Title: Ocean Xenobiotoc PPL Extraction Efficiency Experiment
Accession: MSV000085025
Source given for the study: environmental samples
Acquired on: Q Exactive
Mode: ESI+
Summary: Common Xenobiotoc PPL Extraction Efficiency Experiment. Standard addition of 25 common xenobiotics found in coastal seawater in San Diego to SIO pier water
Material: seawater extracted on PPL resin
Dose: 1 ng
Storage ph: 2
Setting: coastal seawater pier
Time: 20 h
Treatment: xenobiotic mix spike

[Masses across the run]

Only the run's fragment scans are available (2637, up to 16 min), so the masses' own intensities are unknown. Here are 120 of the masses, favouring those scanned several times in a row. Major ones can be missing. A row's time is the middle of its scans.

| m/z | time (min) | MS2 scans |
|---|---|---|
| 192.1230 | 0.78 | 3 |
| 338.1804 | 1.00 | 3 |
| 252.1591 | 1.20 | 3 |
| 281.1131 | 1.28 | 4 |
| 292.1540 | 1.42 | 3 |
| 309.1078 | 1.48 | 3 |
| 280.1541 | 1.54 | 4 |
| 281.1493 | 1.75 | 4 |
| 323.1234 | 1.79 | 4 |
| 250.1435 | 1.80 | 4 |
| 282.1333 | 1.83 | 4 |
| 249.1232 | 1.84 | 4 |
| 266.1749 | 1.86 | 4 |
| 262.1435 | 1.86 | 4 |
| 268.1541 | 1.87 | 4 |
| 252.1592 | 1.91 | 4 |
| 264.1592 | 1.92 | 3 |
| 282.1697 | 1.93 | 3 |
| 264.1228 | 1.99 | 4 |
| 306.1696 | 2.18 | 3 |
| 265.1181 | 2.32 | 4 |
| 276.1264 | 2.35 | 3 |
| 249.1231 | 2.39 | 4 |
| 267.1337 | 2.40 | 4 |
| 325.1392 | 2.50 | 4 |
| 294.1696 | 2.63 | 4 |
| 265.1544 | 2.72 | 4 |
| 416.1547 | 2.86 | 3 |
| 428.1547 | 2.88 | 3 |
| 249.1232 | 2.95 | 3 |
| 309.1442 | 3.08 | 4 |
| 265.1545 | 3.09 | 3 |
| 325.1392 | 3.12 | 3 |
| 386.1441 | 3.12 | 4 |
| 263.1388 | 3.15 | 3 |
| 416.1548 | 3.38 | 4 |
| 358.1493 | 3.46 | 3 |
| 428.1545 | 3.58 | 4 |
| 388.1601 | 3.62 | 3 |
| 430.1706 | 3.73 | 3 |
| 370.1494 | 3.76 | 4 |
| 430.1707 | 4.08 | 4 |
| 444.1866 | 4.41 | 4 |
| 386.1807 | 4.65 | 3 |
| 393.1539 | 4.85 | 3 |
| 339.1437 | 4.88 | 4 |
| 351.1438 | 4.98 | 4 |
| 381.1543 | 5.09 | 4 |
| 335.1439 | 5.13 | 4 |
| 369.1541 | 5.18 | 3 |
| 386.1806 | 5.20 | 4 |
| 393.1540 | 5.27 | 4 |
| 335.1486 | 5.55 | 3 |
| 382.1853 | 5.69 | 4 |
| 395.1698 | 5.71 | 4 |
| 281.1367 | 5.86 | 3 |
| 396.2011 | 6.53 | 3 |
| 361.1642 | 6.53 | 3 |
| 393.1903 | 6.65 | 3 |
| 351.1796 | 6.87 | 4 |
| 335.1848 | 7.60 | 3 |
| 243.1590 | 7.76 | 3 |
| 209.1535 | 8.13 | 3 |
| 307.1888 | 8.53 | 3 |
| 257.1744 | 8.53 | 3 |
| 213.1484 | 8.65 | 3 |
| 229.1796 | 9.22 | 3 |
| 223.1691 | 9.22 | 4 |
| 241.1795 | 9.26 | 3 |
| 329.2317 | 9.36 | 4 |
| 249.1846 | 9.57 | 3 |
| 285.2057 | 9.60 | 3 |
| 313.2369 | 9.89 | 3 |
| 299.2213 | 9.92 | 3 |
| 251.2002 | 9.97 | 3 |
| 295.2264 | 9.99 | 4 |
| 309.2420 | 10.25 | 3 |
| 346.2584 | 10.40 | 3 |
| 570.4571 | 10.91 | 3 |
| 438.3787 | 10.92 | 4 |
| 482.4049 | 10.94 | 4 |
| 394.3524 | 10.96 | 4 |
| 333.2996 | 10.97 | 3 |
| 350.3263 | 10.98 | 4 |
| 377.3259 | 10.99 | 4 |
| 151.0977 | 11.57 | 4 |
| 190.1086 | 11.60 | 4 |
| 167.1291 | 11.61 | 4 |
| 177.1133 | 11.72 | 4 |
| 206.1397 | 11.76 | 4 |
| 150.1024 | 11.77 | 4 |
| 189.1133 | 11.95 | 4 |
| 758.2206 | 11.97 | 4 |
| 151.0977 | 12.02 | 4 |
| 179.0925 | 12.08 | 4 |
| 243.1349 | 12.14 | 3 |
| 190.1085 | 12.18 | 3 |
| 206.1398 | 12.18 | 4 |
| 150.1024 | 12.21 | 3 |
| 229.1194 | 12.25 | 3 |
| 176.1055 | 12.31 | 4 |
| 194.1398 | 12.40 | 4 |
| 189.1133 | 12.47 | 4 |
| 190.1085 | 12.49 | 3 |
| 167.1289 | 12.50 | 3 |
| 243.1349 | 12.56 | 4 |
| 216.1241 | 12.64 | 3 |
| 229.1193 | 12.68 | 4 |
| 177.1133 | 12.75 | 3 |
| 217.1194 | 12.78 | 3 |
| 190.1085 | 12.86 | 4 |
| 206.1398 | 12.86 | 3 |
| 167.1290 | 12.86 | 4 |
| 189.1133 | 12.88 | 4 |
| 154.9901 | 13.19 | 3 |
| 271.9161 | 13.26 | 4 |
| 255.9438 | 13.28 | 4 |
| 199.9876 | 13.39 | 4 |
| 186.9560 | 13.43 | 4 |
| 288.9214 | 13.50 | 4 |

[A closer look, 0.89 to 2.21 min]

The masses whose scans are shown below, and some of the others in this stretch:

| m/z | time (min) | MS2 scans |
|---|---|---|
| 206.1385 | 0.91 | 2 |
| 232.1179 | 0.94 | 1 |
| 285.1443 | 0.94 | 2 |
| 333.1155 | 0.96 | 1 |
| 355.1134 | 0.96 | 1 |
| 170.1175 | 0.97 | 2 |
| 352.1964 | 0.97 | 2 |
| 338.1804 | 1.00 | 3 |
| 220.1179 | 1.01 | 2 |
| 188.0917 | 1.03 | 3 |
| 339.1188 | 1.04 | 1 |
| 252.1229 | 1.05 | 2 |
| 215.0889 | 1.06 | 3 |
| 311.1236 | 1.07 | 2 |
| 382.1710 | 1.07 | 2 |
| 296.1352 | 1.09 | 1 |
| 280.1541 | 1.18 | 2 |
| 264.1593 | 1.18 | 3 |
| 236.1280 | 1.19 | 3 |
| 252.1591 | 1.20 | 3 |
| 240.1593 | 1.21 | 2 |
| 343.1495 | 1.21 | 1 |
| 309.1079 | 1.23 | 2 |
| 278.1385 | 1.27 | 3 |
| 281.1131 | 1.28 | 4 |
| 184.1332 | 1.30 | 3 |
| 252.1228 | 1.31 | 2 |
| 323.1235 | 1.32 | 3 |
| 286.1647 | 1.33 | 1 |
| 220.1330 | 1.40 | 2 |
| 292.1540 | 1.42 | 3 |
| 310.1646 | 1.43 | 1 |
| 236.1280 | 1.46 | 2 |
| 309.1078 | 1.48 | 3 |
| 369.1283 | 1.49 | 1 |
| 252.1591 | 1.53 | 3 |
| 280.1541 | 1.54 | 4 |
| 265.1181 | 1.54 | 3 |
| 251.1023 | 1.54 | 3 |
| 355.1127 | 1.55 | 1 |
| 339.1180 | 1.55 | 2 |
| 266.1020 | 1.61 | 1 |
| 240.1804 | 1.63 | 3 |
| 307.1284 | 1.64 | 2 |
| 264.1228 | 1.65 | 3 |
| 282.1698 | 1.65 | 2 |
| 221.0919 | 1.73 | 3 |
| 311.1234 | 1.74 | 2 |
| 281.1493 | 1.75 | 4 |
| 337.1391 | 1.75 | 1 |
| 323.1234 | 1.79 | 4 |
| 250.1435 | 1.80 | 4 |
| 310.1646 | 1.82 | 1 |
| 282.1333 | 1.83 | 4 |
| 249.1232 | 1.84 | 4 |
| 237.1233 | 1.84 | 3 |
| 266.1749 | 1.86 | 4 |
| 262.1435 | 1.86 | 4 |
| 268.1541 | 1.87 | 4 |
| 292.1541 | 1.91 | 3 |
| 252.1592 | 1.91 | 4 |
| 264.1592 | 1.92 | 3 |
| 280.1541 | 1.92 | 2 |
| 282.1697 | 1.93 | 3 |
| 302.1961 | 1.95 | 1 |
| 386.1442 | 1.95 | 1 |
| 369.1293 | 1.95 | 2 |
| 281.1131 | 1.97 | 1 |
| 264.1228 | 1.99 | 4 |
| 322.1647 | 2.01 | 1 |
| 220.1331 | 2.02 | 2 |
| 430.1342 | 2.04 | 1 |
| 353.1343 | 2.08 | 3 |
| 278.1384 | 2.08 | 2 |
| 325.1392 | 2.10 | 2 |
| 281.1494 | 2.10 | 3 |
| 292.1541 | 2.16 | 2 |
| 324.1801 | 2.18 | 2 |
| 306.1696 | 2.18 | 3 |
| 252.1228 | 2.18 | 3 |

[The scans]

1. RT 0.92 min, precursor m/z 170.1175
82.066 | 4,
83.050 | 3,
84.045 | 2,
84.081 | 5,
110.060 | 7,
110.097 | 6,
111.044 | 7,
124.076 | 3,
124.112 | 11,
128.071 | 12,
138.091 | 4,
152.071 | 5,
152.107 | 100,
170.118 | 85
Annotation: Ion C9H16NO2+, likely [M+H]+ of C9H15NO2; structure open. (p = 0.88).
Annotated peaks:
  84.081: C5H10N+
  110.060: C6H8NO+
  110.097: C7H12N+
  111.044: C6H7O2+
  124.112: C8H14N+
  128.071: C6H10NO2+
  138.091: C8H12NO+
  152.107: C9H14NO+
  170.118: precursor

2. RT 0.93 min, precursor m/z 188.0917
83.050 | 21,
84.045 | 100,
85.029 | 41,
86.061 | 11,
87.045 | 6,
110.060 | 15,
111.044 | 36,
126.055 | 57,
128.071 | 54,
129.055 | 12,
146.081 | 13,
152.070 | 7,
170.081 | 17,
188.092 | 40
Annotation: Composition C8H14NO4+; not identified further. (p = 1.00). Likely class: Organooxygen compounds. May be an in-source fragment.
Annotated peaks:
  83.050: C5H7O+
  84.045: C4H6NO+
  85.029: C4H5O2+
  86.061: C4H8NO+
  87.045: C4H7O2+
  110.060: C6H8NO+
  111.044: C6H7O2+
  126.055: C6H8NO2+
  128.071: C6H10NO2+
  129.055: C6H9O3+
  146.081: C6H12NO3+
  152.070: C8H10NO2+
  170.081: C8H12NO3+
  188.092: precursor

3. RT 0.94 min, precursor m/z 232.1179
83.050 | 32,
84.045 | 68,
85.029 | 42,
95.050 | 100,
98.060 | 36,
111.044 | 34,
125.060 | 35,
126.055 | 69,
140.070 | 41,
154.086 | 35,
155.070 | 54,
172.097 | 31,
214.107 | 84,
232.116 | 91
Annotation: Composition C10H18NO5+; not identified further. (p = 1.00).
Annotated peaks:
  83.050: C5H7O+
  84.045: C4H6NO+
  85.029: C4H5O2+
  95.050: C6H7O+
  98.060: C5H8NO+
  111.044: C6H7O2+
  125.060: C7H9O2+
  126.055: C6H8NO2+
  140.070: C7H10NO2+
  154.086: C8H12NO2+
  155.070: C8H11O3+
  172.097: C8H14NO3+
  214.107: C10H16NO4+
  232.116: precursor

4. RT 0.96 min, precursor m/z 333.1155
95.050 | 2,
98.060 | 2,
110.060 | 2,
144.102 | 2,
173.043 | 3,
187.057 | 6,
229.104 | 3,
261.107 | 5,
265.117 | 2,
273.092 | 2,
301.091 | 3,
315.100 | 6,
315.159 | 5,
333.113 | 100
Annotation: Mass differences fit CH4O to 301.091, C6H10O4 to 187.057. Low-mass fragments fit 110.060 C6H8NO+, 98.060 C5H8NO+, 95.050 C6H7O+.

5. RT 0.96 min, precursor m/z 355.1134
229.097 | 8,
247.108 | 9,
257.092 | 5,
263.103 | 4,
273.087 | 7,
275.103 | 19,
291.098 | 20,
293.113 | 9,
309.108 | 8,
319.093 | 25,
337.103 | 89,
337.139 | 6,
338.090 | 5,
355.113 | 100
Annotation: Ion C15H19N2O8+, likely [M+H]+ of C15H18N2O8; structure open. (p = 0.88).
Ranked candidates for C15H18N2O8 [M+H]+:
  O=C(O)CCCC(NC=CC1=CC(C(=O)O)=NC(C(=O)O)C1)C(=O)O (in silico) 0.08
  Nc1c(CC(=O)O)c(N)c(CC(=O)O)c(CC(=O)O)c1CCC(=O)O 0.04
  Nc1c(CCC(=O)O)c(CC(=O)O)c(N)c(CC(=O)O)c1CC(=O)O 0.03
  not listed 0.85
Annotated peaks:
  229.097: C13H13N2O2+
  247.108: C13H15N2O3+
  257.092: C14H13N2O3+
  263.103: C13H15N2O4+
  273.087: C14H13N2O4+
  275.103: C14H15N2O4+
  291.098: C14H15N2O5+
  293.113: C14H17N2O5+
  309.108: C14H17N2O6+
  319.093: C15H15N2O6+
  337.103: C15H17N2O7+
  355.113: precursor

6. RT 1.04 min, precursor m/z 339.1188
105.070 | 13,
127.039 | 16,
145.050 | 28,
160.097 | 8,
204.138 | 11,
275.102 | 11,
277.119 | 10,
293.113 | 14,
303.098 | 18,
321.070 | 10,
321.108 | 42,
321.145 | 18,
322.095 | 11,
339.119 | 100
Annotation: Best ion formula, uncertain: C15H19N2O7+. (p = 0.63).
Annotated peaks:
  105.070: C8H9+
  127.039: C6H7O3+
  145.050: C6H9O4+
  160.097: C7H14NO3+
  204.138: C13H18NO+
  277.119: C14H17N2O4+
  293.113: C14H17N2O5+
  303.098: C15H15N2O5+
  321.108: C15H17N2O6+
  339.119: precursor

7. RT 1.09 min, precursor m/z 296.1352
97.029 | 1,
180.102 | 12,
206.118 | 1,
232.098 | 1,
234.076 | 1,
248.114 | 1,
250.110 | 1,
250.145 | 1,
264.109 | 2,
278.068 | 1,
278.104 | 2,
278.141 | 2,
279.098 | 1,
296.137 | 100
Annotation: Best ion formula, uncertain: C12H18N5O4+. The call may need more than this one scan. (p = 0.66).
Ranked candidates for C12H17N5O4 [M+H]+:
  N6,N6-Dimethyladenosine, CN(C)c1ncnc2c1ncn2C1OC(CO)C(O)C1O 0.27
  not listed 0.73
Annotated peaks:
  97.029: C5H5O2+
  180.102: C10H14NO2+
  248.114: C11H14N5O2+
  264.109: C11H14N5O3+
  296.137: precursor

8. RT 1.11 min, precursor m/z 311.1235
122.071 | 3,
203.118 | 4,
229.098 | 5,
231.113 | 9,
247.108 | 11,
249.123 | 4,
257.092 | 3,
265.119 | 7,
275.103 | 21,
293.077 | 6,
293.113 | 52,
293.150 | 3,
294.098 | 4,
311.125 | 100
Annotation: Ion C14H19N2O6+, likely [M+H]+ of C14H18N2O6; structure open.

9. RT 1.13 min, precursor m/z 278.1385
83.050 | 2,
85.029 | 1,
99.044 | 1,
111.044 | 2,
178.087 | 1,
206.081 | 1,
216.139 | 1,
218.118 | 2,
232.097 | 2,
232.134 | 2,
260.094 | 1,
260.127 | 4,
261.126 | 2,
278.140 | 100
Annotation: Composition C15H20NO4+; not identified further. (p = 0.99).
Annotated peaks:
  83.050: C5H7O+
  85.029: C4H5O2+
  99.044: C5H7O2+
  111.044: C6H7O2+
  178.087: C10H12NO2+
  206.081: C11H12NO3+
  216.139: C14H18NO+
  218.118: C13H16NO2+
  232.097: C13H14NO3+
  232.134: C14H18NO2+
  278.140: precursor

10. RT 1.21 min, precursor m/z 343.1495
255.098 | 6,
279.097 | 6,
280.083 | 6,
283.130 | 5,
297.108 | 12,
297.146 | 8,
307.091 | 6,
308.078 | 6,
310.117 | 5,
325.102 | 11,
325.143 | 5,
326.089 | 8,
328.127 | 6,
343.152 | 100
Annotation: Ion C15H23N2O7+, likely [M+H]+ of C15H22N2O7; structure open. (p = 0.86).
Annotated peaks:
  255.098: C11H15N2O5+
  280.083: C13H14NO6+
  283.130: C13H19N2O5+
  297.108: C13H17N2O6+
  297.146: C14H21N2O5+
  310.117: C14H18N2O6+•
  328.127: C14H20N2O7+•
  343.152: precursor

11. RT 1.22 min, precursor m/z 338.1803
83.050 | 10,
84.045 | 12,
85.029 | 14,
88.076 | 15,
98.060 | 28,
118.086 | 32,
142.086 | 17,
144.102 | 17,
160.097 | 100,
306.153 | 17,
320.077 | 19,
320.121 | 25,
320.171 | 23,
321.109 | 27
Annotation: Ion C14H28NO8+, likely [M+H]+ of C14H27NO8; structure open. (p = 0.87).
Annotated peaks:
  83.050: C5H7O+
  84.045: C4H6NO+
  85.029: C4H5O2+
  88.076: C4H10NO+
  98.060: C5H8NO+
  118.086: C5H12NO2+
  142.086: C7H12NO2+
  144.102: C7H14NO2+
  160.097: C7H14NO3+
  320.171: C14H26NO7+

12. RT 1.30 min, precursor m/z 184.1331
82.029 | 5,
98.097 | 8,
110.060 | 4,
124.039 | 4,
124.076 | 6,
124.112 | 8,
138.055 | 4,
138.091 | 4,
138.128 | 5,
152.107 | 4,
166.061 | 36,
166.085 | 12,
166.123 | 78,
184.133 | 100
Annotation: Ion C10H18NO2+, likely [M+H]+ of C10H17NO2; structure open. (p = 0.85).
Annotated peaks:
  82.029: C4H4NO+
  98.097: C6H12N+
  110.060: C6H8NO+
  124.076: C7H10NO+
  124.112: C8H14N+
  138.091: C8H12NO+
  138.128: C9H16N+
  152.107: C9H14NO+
  166.123: C10H16NO+
  184.133: precursor

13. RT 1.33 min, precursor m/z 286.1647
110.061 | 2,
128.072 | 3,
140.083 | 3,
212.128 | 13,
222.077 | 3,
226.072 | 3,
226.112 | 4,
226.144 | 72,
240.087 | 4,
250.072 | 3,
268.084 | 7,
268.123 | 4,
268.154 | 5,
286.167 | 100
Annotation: Mass differences fit C2H4O2 to 226.144. Ranked ion formulas (unconfirmed): C14H24NO5+ 0.73. The first would be C14H23NO5 as [M+H]+. If C14H24NO5+: assigned product ions: 226.144 C12H20NO3+, 212.128 C11H18NO3+.

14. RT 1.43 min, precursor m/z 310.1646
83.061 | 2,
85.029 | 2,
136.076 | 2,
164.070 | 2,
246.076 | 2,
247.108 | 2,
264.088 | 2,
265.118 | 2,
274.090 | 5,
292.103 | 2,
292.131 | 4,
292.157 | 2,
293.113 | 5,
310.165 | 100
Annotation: Best ion formula, uncertain: C16H24NO5+. Another ion of the same compound would help confirm this. (p = 0.82).
Annotated peaks:
  85.029: C4H5O2+
  136.076: C8H10NO+
  164.070: C9H10NO2+
  292.131: C16H20O5+•
  310.165: precursor

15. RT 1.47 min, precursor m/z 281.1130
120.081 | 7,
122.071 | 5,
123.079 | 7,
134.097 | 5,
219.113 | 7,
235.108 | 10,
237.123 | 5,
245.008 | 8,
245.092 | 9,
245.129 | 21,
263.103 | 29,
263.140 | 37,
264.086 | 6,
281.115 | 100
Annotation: Best ion formula, uncertain: C13H17N2O5+. Another ion of the same compound would help confirm this.

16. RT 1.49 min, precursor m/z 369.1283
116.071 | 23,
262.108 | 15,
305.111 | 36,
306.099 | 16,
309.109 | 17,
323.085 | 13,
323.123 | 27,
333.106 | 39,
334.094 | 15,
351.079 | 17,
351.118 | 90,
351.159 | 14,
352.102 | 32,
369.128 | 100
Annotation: Mass differences fit NH3 to 352.102, H2O to 351.118, CH2O2 to 323.123, C2H4O2 to 309.109. Low-mass fragments fit 116.071 C5H10NO2+.

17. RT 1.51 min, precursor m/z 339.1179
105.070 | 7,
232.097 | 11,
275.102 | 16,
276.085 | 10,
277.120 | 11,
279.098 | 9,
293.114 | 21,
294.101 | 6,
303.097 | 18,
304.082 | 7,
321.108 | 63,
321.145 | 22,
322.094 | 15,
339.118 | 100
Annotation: Ion C15H19N2O7+, likely [M+H]+ of C15H18N2O7; structure open. (p = 0.86).
Annotated peaks:
  105.070: C8H9+
  232.097: C13H14NO3+
  277.120: C14H17N2O4+
  279.098: C13H15N2O5+
  293.114: C14H17N2O5+
  304.082: C15H14NO6+
  321.108: C15H17N2O6+
  322.094: C15H16NO7+
  339.118: precursor

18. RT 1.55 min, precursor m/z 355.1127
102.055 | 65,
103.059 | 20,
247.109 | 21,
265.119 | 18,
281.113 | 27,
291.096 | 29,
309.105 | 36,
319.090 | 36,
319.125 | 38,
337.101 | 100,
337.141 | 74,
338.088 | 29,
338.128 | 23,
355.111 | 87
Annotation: Mass differences fit NH3 to 338.088, C2H2O3 to 281.113. Low-mass fragments fit 102.055 C4H8NO2+.

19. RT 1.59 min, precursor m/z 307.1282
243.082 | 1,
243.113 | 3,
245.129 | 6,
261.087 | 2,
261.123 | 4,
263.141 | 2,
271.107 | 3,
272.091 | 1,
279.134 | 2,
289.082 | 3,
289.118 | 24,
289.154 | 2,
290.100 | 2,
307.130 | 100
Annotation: Composition C15H19N2O5+; not identified further.

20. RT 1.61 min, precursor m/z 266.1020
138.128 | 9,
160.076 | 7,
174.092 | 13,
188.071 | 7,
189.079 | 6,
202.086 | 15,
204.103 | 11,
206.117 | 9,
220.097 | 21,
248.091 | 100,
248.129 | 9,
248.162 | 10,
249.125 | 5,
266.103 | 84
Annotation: Ion C13H16NO5+, likely [M+H]+ of C13H15NO5; structure open.

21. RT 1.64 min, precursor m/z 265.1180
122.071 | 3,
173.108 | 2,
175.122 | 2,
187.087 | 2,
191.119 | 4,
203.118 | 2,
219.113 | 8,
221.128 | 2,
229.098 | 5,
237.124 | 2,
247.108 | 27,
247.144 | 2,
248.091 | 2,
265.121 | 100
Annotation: Mass differences fit H2O to 247.108, 2 H2O to 229.098, CH2O2 to 219.113, C2H2O3 to 191.119. Ranked ion formulas (unconfirmed): C13H17N2O4+ 0.94. The first would be C13H16N2O4 as [M+H]+. If C13H17N2O4+: fragment formulas: 247.108 C13H15N2O3+, 237.124 C12H17N2O3+, 229.098 C13H13N2O2+, 221.128 C12H17N2O2+, 219.113 C12H15N2O2+, 203.118 C12H15N2O+, 191.119 C11H15N2O+, 187.087 C11H11N2O+, 175.122 C11H15N2+, 173.108 C11H13N2+.

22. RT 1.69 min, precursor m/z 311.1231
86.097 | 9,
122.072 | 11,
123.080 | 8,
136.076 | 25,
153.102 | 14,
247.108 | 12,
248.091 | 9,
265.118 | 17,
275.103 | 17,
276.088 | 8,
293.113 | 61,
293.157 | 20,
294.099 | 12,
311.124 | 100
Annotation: Ion C14H19N2O6+, likely [M+H]+ of C14H18N2O6; structure open. (p = 0.73).
Annotated peaks:
  86.097: C5H12N+
  136.076: C8H10NO+
  153.102: C8H13N2O+
  247.108: C13H15N2O3+
  265.118: C13H17N2O4+
  275.103: C14H15N2O4+
  276.088: C14H14NO5+
  293.113: C14H17N2O5+
  311.124: precursor

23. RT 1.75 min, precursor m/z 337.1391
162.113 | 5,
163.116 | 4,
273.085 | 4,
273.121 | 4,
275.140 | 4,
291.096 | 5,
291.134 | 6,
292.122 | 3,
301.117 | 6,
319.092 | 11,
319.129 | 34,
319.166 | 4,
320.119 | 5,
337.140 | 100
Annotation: Ion C16H21N2O6+, likely [M+H]+ of C16H20N2O6; structure open. (p = 0.74).
Annotated peaks:
  162.113: C7H16NO3+
  273.121: C12H19NO6+•
  275.140: C15H19N2O3+
  291.134: C15H19N2O4+
  319.129: C16H19N2O5+
  337.140: precursor

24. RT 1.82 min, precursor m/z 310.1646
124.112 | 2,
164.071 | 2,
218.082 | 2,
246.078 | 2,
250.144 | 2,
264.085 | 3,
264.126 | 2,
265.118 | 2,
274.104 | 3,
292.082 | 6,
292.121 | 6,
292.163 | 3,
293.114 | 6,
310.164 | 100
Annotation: Best ion formula, uncertain: C16H24NO5+.

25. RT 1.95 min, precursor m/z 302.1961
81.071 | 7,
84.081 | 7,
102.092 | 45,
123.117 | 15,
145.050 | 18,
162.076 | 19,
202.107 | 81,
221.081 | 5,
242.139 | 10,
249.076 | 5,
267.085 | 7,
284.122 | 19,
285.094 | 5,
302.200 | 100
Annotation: Ranked ion formulas (unconfirmed): C15H28NO5+ 0.66. The first would be C15H27NO5 as [M+H]+. If C15H28NO5+: fragment formulas: 242.139 C12H20NO4+, 202.107 C9H16NO4+, 162.076 C6H12NO4+, 145.050 C6H9O4+, 123.117 C9H15+, 102.092 C5H12NO+, 84.081 C5H10N+, 81.071 C6H9+.

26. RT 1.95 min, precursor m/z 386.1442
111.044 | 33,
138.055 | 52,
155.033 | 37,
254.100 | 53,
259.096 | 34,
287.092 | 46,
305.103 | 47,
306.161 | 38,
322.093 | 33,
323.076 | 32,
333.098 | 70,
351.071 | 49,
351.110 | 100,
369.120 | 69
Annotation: Composition C17H24NO9+; not identified further. (p = 1.00).
Annotated peaks:
  111.044: C6H7O2+
  287.092: C16H15O5+
  305.103: C16H17O6+
  322.093: C15H16NO7+
  333.098: C17H17O7+

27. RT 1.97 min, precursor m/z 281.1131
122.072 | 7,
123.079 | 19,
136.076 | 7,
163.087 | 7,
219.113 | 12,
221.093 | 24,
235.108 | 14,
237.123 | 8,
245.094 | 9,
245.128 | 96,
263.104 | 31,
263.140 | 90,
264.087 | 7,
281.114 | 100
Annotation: Best ion formula, uncertain: C13H17N2O5+. The call may need more than this one scan.

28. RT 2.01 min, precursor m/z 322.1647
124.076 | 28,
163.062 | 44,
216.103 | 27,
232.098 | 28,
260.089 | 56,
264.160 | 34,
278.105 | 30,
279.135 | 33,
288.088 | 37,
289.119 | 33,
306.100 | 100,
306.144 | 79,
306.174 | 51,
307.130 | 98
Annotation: Likely metal adduct ion. (p = 0.59)

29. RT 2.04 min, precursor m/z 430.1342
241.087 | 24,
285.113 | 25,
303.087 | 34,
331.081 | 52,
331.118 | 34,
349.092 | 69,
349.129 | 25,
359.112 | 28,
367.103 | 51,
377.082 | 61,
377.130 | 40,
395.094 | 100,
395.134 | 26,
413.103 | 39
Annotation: Ion C18H24NO11+, likely [M+NH4]+ of C18H20O11; structure open. (p = 0.92).
Annotated peaks:
  241.087: C15H13O3+
  285.113: C17H17O4+
  303.087: C16H15O6+
  331.081: C17H15O7+
  349.092: C17H17O8+
  367.103: C17H19O9+

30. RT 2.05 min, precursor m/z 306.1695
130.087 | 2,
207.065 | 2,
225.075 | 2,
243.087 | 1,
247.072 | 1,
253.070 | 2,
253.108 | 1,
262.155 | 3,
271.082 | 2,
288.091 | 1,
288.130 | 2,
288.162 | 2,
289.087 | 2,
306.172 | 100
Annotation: Best ion formula, uncertain: C17H24NO4+. A better scan would help confirm this.

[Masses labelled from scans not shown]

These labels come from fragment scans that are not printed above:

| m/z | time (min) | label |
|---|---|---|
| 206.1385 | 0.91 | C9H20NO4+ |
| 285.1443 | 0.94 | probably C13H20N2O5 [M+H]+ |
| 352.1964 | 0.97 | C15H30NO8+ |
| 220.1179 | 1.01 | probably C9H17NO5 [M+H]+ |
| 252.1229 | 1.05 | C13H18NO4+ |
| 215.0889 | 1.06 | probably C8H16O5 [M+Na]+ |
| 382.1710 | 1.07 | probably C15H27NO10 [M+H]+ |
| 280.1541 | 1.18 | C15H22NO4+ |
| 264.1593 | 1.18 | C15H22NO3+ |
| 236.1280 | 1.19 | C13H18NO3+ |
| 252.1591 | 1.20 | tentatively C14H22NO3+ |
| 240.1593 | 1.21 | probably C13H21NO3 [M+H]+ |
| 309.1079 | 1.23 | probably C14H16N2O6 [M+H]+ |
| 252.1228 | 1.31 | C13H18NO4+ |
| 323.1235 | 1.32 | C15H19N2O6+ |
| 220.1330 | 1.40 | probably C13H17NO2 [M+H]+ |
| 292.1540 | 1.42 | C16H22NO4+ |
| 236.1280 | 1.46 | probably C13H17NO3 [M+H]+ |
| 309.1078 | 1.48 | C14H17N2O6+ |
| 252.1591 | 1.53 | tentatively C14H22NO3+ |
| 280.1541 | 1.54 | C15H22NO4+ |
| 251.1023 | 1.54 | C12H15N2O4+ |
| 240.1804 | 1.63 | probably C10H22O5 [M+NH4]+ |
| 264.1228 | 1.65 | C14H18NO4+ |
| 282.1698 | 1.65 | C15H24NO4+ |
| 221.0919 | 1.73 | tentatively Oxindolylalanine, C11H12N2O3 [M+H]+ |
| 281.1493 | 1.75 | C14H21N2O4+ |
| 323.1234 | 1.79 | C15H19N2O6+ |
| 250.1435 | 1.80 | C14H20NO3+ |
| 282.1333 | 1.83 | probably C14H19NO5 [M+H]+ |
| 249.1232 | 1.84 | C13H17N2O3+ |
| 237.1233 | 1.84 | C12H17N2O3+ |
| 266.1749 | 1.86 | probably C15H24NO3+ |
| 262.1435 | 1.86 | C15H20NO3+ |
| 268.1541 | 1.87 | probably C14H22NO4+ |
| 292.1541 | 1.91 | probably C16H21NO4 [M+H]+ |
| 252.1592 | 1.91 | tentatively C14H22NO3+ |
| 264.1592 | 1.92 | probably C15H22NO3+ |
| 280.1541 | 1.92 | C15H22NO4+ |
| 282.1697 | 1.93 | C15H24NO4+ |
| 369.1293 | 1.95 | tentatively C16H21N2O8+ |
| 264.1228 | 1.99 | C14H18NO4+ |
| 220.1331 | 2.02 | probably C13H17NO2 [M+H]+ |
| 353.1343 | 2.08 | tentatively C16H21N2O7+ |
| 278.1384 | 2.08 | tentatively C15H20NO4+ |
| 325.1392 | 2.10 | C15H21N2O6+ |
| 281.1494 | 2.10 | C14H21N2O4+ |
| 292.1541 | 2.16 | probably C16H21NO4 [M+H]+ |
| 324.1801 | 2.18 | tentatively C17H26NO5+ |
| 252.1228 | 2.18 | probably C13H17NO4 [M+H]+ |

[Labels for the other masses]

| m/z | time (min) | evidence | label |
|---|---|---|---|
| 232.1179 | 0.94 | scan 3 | C10H18NO5+ |
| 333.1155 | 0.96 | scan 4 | unassigned |
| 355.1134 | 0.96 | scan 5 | probably C15H18N2O8 [M+H]+ |
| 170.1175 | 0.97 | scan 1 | probably C9H15NO2 [M+H]+ |
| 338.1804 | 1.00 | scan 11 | probably C14H27NO8 [M+H]+ |
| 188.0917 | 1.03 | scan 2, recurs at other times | C8H14NO4+ (perhaps background, or a peak's tail) |
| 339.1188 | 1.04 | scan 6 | tentatively C15H19N2O7+ |
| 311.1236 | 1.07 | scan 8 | probably C14H18N2O6 [M+H]+ |
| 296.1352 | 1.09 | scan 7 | tentatively C12H18N5O4+ |
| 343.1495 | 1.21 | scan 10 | probably C15H22N2O7 [M+H]+ |
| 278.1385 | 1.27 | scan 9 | C15H20NO4+ |
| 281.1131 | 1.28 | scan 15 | tentatively C13H17N2O5+ |
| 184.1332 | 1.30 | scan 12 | probably C10H17NO2 [M+H]+ |
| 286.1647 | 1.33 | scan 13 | unassigned |
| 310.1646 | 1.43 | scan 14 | tentatively C16H24NO5+ |
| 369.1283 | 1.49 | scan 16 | unassigned |
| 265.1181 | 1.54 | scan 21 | unassigned |
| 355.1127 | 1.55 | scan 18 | unassigned |
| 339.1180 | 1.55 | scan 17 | probably C15H18N2O7 [M+H]+ |
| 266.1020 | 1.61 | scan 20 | probably C13H15NO5 [M+H]+ |
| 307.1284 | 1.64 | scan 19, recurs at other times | probably C15H19N2O5+ (perhaps background, or a peak's tail) |
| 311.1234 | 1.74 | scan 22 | probably C14H18N2O6 [M+H]+ |
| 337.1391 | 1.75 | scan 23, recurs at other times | probably C16H20N2O6 [M+H]+ (perhaps background, or a peak's tail) |
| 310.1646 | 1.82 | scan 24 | tentatively C16H24NO5+ |
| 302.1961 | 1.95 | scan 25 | unassigned |
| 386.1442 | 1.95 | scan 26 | C17H24NO9+ |
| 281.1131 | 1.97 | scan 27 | tentatively C13H17N2O5+ |
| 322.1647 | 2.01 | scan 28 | probably a metal adduct ion |
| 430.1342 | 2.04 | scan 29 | probably C18H20O11 [M+NH4]+ |
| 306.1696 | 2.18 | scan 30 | tentatively C17H24NO4+ |